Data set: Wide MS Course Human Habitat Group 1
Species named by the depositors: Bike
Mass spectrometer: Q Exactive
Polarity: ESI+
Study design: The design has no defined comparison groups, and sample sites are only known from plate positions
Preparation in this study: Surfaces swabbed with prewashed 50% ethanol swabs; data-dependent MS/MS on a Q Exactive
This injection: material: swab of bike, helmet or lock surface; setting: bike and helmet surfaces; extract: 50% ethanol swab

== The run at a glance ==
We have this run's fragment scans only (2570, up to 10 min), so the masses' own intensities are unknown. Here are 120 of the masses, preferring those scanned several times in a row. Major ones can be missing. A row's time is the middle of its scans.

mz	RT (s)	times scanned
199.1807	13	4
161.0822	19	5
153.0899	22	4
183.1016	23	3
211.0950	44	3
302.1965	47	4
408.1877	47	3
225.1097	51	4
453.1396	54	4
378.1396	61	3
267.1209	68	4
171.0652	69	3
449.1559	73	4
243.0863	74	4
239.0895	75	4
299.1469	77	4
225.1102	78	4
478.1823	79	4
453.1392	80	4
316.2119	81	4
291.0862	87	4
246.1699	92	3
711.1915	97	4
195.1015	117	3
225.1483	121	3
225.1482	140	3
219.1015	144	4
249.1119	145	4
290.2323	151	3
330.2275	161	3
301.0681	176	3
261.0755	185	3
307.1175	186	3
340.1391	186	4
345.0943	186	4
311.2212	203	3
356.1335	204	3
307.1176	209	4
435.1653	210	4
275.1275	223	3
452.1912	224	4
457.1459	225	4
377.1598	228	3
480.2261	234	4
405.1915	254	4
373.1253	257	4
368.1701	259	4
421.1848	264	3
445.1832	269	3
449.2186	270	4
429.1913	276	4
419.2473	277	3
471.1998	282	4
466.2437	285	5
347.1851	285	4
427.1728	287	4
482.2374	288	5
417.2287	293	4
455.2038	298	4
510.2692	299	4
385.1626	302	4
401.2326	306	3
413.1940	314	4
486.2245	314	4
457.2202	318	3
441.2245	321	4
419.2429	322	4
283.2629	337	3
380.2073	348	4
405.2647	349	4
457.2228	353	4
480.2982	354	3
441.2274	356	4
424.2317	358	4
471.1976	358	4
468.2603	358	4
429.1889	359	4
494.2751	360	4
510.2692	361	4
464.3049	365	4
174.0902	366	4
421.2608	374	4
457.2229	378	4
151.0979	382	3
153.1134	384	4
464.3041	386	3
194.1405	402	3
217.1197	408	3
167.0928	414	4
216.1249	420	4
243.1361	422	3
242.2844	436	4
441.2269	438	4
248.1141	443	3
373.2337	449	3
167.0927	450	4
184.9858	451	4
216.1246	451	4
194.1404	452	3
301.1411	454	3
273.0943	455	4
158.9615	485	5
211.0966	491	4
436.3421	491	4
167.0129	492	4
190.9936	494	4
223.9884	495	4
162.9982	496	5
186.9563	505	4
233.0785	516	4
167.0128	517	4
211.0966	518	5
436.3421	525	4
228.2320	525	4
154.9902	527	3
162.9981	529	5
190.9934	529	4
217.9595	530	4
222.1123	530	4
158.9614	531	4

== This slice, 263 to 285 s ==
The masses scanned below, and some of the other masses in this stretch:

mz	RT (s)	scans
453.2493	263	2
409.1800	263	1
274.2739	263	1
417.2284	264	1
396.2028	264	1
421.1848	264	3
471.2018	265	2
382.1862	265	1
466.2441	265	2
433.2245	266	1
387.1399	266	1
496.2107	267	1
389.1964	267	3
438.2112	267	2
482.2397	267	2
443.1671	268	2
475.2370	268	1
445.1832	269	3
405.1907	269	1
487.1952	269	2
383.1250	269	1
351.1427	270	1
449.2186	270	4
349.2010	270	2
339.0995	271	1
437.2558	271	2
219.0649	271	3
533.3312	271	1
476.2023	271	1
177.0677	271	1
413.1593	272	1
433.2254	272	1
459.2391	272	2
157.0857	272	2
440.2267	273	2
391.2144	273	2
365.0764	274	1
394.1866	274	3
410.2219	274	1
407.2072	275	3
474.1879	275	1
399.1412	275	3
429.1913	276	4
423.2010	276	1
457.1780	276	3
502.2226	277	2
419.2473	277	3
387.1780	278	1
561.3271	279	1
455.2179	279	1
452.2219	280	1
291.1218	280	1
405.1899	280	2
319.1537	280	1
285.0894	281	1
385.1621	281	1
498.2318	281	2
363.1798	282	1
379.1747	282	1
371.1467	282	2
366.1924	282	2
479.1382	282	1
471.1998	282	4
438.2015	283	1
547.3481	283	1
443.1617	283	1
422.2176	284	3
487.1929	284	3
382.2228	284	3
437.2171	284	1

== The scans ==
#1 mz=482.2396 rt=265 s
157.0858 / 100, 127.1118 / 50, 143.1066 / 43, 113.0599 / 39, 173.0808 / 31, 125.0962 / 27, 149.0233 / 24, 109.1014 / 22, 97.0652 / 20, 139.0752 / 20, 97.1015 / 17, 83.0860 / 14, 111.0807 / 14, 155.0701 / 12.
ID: Best ion formula, uncertain: C24H36NO9+.
Assigned peaks: 173.0808 = C8H13O4+; 157.0858 = C8H13O3+; 155.0701 = C8H11O3+; 143.1066 = C8H15O2+; 139.0752 = C8H11O2+; 127.1118 = C8H15O+; 113.0599 = C6H9O2+; 111.0807 = C7H11O+; 109.1014 = C8H13+; 97.1015 = C7H13+; 97.0652 = C6H9O+; 83.0860 = C6H11+

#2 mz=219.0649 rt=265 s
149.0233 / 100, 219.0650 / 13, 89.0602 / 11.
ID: Composition C12H11O4+; not identified further. Class: Benzene and substituted derivatives.

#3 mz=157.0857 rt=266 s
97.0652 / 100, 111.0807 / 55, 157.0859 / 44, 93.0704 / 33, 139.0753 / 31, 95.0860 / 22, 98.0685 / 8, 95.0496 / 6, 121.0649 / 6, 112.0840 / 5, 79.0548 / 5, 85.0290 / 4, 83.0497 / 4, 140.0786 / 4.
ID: Composition C8H13O3+; not identified further.
Assigned peaks: 157.0859 = precursor; 139.0753 = C8H11O2+ (H2O lost); 121.0649 = C8H9O+ (2 H2O lost); 111.0807 = C7H11O+ (CH2O2 lost); 97.0652 = C6H9O+ (C2H4O2 lost); 95.0860 = C7H11+ (CH2O3 lost); 95.0496 = C6H7O+ (C2H6O2 lost); 93.0704 = C7H9+ (CH2O2 + H2O lost); 85.0290 = C4H5O2+ (C4H8O lost); 79.0548 = C6H7+ (C2H6O3 lost)

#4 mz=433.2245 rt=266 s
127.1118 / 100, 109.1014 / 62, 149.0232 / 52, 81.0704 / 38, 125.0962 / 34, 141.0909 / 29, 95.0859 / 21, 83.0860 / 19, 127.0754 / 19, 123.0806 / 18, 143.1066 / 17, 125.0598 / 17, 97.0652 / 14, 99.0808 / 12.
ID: Small ions: 143.1066 C8H15O2+, 127.1118 C8H15O+, 127.0754 C7H11O2+, 125.0598 C7H9O2+, 109.1014 C8H13+, 99.0808 C6H11O+, 97.0652 C6H9O+, 95.0859 C7H11+, 83.0860 C6H11+, 81.0704 C6H9+. Formula: undetermined. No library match.

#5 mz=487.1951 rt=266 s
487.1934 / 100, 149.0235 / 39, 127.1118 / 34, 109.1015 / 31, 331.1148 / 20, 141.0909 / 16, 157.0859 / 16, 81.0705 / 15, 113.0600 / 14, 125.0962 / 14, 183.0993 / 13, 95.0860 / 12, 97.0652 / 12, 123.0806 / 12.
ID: Small ions: 157.0859 C8H13O3+, 141.0909 C8H13O2+, 127.1118 C8H15O+, 113.0600 C6H9O2+, 109.1015 C8H13+, 97.0652 C6H9O+, 95.0860 C7H11+, 81.0705 C6H9+. Candidate ion formulas, none certain: C19H36O12P+, score 0.42; C24H32NaO9+, score 0.11. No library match.

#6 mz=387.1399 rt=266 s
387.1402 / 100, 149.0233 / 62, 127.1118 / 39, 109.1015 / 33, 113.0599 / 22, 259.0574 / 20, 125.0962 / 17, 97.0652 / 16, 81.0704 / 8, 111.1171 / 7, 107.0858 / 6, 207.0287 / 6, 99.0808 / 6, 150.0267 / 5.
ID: Best ion formula, uncertain: C19H24NaO7+. Another ion of the same compound would help confirm this.
Assigned peaks: 387.1402 = precursor; 259.0574 = C12H12NaO5+; 207.0287 = C10H7O5+; 127.1118 = C8H15O+; 113.0599 = C6H9O2+; 111.1171 = C8H15+; 109.1015 = C8H13+; 107.0858 = C8H11+; 99.0808 = C6H11O+; 97.0652 = C6H9O+; 81.0704 = C6H9+

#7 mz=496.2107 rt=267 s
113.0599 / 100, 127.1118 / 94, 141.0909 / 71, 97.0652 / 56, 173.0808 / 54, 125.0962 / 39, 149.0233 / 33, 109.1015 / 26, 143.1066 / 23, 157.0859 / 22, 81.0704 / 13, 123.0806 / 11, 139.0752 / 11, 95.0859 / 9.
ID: Small ions: 157.0859 C8H13O3+, 143.1066 C8H15O2+, 141.0909 C8H13O2+, 127.1118 C8H15O+, 113.0599 C6H9O2+, 109.1015 C8H13+, 97.0652 C6H9O+, 95.0859 C7H11+, 81.0704 C6H9+. Candidate ion formulas, none certain: C31H30NO5+, score 0.46. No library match.

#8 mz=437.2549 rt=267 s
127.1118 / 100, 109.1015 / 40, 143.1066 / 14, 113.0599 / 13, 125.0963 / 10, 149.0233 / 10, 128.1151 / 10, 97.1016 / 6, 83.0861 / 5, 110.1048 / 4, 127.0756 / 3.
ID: Small ions: 143.1066 C8H15O2+, 127.1118 C8H15O+, 113.0599 C6H9O2+, 109.1015 C8H13+, 97.1016 C7H13+, 83.0861 C6H11+. Candidate ion formulas, none certain: C25H33N4O3+, score 0.38; C24H37O7+, score 0.09. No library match.

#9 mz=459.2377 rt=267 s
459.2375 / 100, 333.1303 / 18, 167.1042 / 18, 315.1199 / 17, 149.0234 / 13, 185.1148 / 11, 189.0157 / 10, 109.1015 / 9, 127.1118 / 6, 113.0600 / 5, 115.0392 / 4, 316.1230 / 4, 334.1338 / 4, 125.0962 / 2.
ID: Small ions: 127.1118 C8H15O+, 115.0392 C5H7O3+, 113.0600 C6H9O2+, 109.1015 C8H13+. Formula: undetermined. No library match.

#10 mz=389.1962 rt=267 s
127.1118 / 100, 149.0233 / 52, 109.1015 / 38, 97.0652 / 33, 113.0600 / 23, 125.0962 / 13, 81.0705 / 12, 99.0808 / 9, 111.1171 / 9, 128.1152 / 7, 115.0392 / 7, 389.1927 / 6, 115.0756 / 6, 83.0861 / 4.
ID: Candidate ion formulas, none certain: C22H29O6+, score 0.86. Assuming C22H29O6+: assigned product ions: 127.1118 C8H15O+, 115.0756 C6H11O2+, 115.0392 C5H7O3+, 113.0600 C6H9O2+, 111.1171 C8H15+, 109.1015 C8H13+, 99.0808 C6H11O+, 97.0652 C6H9O+, 83.0861 C6H11+, 81.0705 C6H9+. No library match.

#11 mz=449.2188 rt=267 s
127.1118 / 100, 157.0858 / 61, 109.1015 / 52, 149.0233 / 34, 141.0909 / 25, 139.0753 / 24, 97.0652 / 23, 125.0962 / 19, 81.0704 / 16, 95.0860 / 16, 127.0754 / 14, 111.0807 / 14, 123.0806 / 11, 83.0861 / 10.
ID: Small ions: 157.0858 C8H13O3+, 141.0909 C8H13O2+, 127.1118 C8H15O+, 127.0754 C7H11O2+, 111.0807 C7H11O+, 109.1015 C8H13+, 97.0652 C6H9O+, 95.0860 C7H11+, 83.0861 C6H11+, 81.0704 C6H9+. Candidate ion formulas, none certain: C24H33O8+, score 0.21. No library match.

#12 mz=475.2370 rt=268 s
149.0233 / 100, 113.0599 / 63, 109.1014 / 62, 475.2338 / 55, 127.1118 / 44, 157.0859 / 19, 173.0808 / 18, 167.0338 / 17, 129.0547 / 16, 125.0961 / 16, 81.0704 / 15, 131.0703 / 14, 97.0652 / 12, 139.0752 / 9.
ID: Small ions: 157.0859 C8H13O3+, 131.0703 C6H11O3+, 129.0547 C6H9O3+, 127.1118 C8H15O+, 113.0599 C6H9O2+, 109.1014 C8H13+, 97.0652 C6H9O+, 81.0704 C6H9+. Formula: undetermined. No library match.

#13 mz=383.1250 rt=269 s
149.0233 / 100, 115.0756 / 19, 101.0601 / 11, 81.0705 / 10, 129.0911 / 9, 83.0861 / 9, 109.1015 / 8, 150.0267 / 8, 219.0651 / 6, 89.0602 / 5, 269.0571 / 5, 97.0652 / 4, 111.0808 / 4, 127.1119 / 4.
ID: Small ions: 129.0911 C7H13O2+, 115.0756 C6H11O2+, 109.1015 C8H13+, 101.0601 C5H9O2+, 89.0602 C4H9O2+, 83.0861 C6H11+, 81.0705 C6H9+. Candidate ion formulas, none certain: C18H24O7P+, score 0.23. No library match.

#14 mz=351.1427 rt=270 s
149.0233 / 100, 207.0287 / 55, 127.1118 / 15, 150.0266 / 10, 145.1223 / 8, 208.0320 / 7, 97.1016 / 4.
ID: Best ion formula, uncertain: C18H23O7+. Another ion of the same compound would help confirm this.
Assigned peaks: 207.0287 = C10H7O5+; 145.1223 = C8H17O2+; 127.1118 = C8H15O+

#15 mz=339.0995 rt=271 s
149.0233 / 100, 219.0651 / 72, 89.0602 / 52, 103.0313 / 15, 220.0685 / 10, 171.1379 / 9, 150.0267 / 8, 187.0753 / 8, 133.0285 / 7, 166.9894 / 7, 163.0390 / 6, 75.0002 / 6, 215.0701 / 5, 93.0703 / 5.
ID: Small ions: 89.0602 C4H9O2+. Often a marker: 89.0602 (polyethylene glycol unit); isomers are possible. Candidate ion formulas, none certain: C16H20O6P+, score 0.19. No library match.

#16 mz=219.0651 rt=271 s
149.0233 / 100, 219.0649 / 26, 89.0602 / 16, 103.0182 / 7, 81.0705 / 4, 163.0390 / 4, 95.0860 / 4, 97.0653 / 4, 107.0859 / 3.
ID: Composition C12H11O4+; not identified further. Class: Benzene and substituted derivatives.

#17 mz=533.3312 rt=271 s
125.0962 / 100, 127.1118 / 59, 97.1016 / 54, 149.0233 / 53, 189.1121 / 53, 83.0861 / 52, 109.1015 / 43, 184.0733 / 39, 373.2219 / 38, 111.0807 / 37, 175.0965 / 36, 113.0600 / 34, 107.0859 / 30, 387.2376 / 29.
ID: Formula C27H48O10 ([M+H]+), rings plus double bonds: 4. No structure assigned.
Assigned peaks: 387.2376 = C20H35O7+; 373.2219 = C19H33O7+; 189.1121 = C9H17O4+; 175.0965 = C8H15O4+; 127.1118 = C8H15O+; 113.0600 = C6H9O2+; 111.0807 = C7H11O+; 109.1015 = C8H13+; 107.0859 = C8H11+; 97.1016 = C7H13+; 83.0861 = C6H11+

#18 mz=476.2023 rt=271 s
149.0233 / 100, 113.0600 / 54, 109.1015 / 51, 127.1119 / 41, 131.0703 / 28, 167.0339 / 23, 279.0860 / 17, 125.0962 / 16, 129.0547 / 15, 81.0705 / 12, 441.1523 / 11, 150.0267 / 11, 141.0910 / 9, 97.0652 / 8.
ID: Small ions: 141.0910 C8H13O2+, 131.0703 C6H11O3+, 129.0547 C6H9O3+, 127.1119 C8H15O+, 113.0600 C6H9O2+, 109.1015 C8H13+, 97.0652 C6H9O+, 81.0705 C6H9+. Candidate ion formulas, none certain: C23H30N3O8+, score 0.35. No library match.

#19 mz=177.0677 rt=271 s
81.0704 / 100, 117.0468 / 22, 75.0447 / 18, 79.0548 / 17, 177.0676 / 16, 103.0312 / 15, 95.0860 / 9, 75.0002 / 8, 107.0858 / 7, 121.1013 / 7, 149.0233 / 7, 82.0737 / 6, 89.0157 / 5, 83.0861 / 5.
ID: Best ion formula, uncertain: C8H14ClO2+.
Ranked candidates for C8H13ClO2 [M+H]+: (4-chloro-2,2-dimethylcyclobutyl) acetate, CC(=O)OC1C(Cl)CC1(C)C 0.14; methyl (1S,3S)-3-chloro-1-methylcyclopentane-1-carboxylate, COC(=O)C1(C)CCC(Cl)C1 0.03; none of these 0.83
Assigned peaks: 177.0676 = precursor; 117.0468 = C6H10Cl+ (C2H4O2 lost); 107.0858 = C8H11+; 103.0312 = C5H8Cl+ (C3H6O2 lost); 95.0860 = C7H11+ (CH3ClO2 lost); 89.0157 = C4H6Cl+ (C4H8O2 lost); 83.0861 = C6H11+ (C2H3ClO2 lost); 81.0704 = C6H9+ (C2H5ClO2 lost); 79.0548 = C6H7+; 75.0447 = C3H7O2+; 75.0002 = C3H4Cl+

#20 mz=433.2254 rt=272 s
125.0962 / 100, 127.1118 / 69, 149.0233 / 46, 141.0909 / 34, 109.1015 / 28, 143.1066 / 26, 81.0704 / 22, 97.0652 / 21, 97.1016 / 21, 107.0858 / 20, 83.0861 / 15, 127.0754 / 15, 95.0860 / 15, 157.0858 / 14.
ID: Small ions: 157.0858 C8H13O3+, 143.1066 C8H15O2+, 141.0909 C8H13O2+, 127.1118 C8H15O+, 127.0754 C7H11O2+, 109.1015 C8H13+, 107.0858 C8H11+, 97.1016 C7H13+, 97.0652 C6H9O+, 95.0860 C7H11+, 83.0861 C6H11+, 81.0704 C6H9+. Candidate ion formulas, none certain: C21H37O7S+, score 0.18. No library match.

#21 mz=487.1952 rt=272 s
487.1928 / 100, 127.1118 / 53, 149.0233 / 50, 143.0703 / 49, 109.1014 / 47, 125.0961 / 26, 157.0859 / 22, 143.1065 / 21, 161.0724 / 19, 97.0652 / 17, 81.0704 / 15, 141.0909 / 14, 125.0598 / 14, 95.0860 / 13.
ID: Small ions: 157.0859 C8H13O3+, 143.1065 C8H15O2+, 143.0703 C7H11O3+, 141.0909 C8H13O2+, 127.1118 C8H15O+, 125.0598 C7H9O2+, 109.1014 C8H13+, 97.0652 C6H9O+, 95.0860 C7H11+, 81.0704 C6H9+. Candidate ion formulas, none certain: C19H36O12P+, score 0.34. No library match.

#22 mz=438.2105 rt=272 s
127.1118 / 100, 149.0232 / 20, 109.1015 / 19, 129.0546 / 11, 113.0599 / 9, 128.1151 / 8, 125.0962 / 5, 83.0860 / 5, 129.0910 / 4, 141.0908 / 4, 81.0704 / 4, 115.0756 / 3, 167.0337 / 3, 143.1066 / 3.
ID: Best ion formula, uncertain: C22H32NO8+.
Assigned peaks: 129.0910 = C7H13O2+; 129.0546 = C6H9O3+; 127.1118 = C8H15O+; 113.0599 = C6H9O2+; 109.1015 = C8H13+; 83.0860 = C6H11+

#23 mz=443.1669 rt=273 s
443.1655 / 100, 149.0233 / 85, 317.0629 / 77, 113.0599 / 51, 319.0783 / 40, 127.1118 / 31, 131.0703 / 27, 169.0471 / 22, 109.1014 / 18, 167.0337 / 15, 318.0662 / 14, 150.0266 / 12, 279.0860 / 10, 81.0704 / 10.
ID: Best ion formula, uncertain: C22H28NaO8+.
Assigned peaks: 443.1655 = precursor; 319.0783 = C14H16NaO7+; 317.0629 = C14H14NaO7+; 279.0860 = C14H15O6+; 169.0471 = C6H10NaO4+; 167.0337 = C8H7O4+; 131.0703 = C6H11O3+; 127.1118 = C8H15O+; 113.0599 = C6H9O2+; 109.1014 = C8H13+; 81.0704 = C6H9+

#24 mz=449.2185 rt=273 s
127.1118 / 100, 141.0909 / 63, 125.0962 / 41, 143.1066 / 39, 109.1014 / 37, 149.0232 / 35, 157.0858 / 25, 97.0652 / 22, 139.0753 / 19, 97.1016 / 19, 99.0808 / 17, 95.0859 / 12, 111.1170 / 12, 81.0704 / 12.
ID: Small ions: 157.0858 C8H13O3+, 143.1066 C8H15O2+, 141.0909 C8H13O2+, 127.1118 C8H15O+, 111.1170 C8H15+, 109.1014 C8H13+, 99.0808 C6H11O+, 97.1016 C7H13+, 97.0652 C6H9O+, 95.0859 C7H11+, 81.0704 C6H9+. Candidate ion formulas, none certain: C25H29N4O4+, score 0.33; C24H33O8+, score 0.16. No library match.

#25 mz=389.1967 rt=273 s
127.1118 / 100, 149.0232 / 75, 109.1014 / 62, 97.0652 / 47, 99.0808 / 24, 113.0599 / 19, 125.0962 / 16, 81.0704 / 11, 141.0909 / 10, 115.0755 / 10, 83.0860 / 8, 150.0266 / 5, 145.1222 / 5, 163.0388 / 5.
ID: Candidate ion formulas, none certain: C22H29O6+, score 0.54. Assuming C22H29O6+: assigned ions: 163.0388 C9H7O3+, 145.1222 C8H17O2+, 141.0909 C8H13O2+, 127.1118 C8H15O+, 115.0755 C6H11O2+, 113.0599 C6H9O2+, 109.1014 C8H13+, 99.0808 C6H11O+, 97.0652 C6H9O+, 83.0860 C6H11+, 81.0704 C6H9+. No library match.

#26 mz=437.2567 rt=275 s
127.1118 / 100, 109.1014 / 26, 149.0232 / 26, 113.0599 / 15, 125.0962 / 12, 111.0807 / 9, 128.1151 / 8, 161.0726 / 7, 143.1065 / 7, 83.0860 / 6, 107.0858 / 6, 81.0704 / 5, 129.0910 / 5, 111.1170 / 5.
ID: Small ions: 143.1065 C8H15O2+, 127.1118 C8H15O+, 113.0599 C6H9O2+, 111.0807 C7H11O+, 109.1014 C8H13+, 107.0858 C8H11+, 83.0860 C6H11+, 81.0704 C6H9+. Candidate ion formulas, none certain: C21H41O7S+, score 0.08. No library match.

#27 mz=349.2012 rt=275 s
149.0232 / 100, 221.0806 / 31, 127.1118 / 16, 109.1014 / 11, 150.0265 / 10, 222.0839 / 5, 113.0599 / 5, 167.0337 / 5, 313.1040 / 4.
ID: C20H29O5+; most likely C20H28O5 as [M+H]+. No structure assigned.
Assigned peaks: 221.0806 = C12H13O4+; 167.0337 = C8H7O4+; 127.1118 = C8H15O+; 113.0599 = C6H9O2+; 109.1014 = C8H13+

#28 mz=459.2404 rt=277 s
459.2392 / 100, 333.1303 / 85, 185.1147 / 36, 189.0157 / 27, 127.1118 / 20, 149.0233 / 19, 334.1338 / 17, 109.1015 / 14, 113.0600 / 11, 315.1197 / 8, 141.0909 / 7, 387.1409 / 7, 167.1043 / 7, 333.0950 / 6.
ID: Small ions: 141.0909 C8H13O2+, 127.1118 C8H15O+, 113.0600 C6H9O2+, 109.1015 C8H13+. Formula: undetermined. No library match.

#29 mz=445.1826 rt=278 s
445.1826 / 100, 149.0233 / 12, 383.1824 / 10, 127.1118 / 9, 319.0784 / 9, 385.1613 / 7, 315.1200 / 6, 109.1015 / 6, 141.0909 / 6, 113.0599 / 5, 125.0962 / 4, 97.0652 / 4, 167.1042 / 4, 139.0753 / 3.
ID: C22H30NaO8+; most likely C22H30O8 as [M+Na]+. No structure assigned.
Assigned peaks: 445.1826 = precursor; 385.1613 = C20H26NaO6+ (C2H4O2 lost); 383.1824 = C21H28NaO5+ (CH2O3 lost); 319.0784 = C14H16NaO7+; 315.1200 = C16H20NaO5+; 167.1042 = C8H16NaO2+; 141.0909 = C8H13O2+; 139.0753 = C8H11O2+; 127.1118 = C8H15O+; 113.0599 = C6H9O2+; 109.1015 = C8H13+; 97.0652 = C6H9O+

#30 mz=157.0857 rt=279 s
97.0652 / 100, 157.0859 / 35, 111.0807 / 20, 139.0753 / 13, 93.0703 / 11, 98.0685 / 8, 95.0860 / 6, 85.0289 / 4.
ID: Composition C8H13O3+; not identified further.
Assigned peaks: 157.0859 = precursor; 139.0753 = C8H11O2+ (H2O lost); 111.0807 = C7H11O+ (CH2O2 lost); 97.0652 = C6H9O+ (C2H4O2 lost); 95.0860 = C7H11+ (CH2O3 lost); 93.0703 = C7H9+ (CH2O2 + H2O lost); 85.0289 = C4H5O2+ (C4H8O lost)

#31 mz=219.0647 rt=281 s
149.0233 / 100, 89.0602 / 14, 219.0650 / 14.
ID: Composition C12H11O4+; not identified further. Class: Benzene and substituted derivatives.

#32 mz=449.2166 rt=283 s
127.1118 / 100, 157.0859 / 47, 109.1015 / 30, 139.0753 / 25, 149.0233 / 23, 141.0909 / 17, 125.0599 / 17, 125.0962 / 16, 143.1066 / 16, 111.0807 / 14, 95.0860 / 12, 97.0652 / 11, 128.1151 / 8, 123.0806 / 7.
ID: Best ion formula, uncertain: C24H33O8+. Another ion of the same compound would help confirm this.
Assigned peaks: 157.0859 = C8H13O3+; 143.1066 = C8H15O2+; 141.0909 = C8H13O2+; 139.0753 = C8H11O2+; 127.1118 = C8H15O+; 125.0599 = C7H9O2+; 111.0807 = C7H11O+; 109.1015 = C8H13+; 97.0652 = C6H9O+; 95.0860 = C7H11+

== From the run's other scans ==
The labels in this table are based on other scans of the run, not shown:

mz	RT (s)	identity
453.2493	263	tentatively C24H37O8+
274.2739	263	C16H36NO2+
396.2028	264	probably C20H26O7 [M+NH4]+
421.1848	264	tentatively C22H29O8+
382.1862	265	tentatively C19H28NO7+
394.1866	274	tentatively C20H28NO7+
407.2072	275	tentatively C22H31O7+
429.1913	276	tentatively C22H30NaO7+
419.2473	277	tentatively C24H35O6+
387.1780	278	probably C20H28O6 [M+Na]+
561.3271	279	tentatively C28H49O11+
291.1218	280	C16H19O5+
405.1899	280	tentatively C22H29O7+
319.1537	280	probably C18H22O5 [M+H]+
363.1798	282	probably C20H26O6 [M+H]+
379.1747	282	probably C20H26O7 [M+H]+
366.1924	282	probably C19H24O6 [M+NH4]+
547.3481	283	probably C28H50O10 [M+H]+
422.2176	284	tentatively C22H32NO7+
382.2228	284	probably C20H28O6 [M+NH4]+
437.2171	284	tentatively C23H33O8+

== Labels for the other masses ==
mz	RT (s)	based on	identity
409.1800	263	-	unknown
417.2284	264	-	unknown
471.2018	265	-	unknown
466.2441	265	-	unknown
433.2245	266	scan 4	unknown
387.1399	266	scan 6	tentatively C19H24NaO7+
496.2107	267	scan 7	unknown
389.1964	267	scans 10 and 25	unknown
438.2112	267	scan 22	tentatively C22H32NO8+
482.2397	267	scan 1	tentatively C24H36NO9+
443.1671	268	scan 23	tentatively C22H28NaO8+
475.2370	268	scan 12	unknown
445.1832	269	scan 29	probably C22H30O8 [M+Na]+
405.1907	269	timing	probably [M+H-H2O]+ of the molecule that gives 445.1832 (C22H30O8)
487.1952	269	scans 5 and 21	unknown
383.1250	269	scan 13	unknown
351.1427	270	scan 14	tentatively C18H23O7+
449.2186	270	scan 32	tentatively C24H33O8+
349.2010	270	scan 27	probably C20H28O5 [M+H]+
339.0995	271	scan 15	unknown
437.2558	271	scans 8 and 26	unknown
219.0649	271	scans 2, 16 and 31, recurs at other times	C12H11O4+ (perhaps background, or a peak's tail)
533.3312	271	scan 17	probably C27H48O10 [M+H]+
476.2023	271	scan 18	unknown
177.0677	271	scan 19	tentatively C8H14ClO2+
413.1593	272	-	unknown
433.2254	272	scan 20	unknown
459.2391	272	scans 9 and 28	unknown
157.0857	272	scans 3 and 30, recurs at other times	C8H13O3+ (perhaps background, or a peak's tail)
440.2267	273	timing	probably [M+NH4]+ of the molecule that gives 445.1832 (C22H30O8)
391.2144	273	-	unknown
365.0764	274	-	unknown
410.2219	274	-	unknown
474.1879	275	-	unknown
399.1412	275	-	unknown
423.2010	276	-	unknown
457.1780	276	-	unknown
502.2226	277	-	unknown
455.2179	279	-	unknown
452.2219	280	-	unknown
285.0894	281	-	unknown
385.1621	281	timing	probably [M+Na]+ of the molecule that gives 363.1798 (C20H26O6)
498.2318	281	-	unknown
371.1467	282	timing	probably [M+Na]+ of the molecule that gives 366.1924 (C19H24O6)
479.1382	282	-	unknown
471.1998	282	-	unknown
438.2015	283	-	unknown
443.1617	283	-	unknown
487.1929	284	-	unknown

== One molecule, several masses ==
- At 269 s, 3 masses probably come from one molecule, C22H30O8: 445.1832 [M+Na]+, 440.2267 [M+NH4]+ and 405.1907 [M+H-H2O]+.
- At 282 s, 2 masses probably come from one molecule, C20H26O6: 363.1798 [M+H]+ and 385.1621 [M+Na]+.
- At 282 s, 2 masses probably come from one molecule, C19H24O6: 366.1924 [M+NH4]+ and 371.1467 [M+Na]+.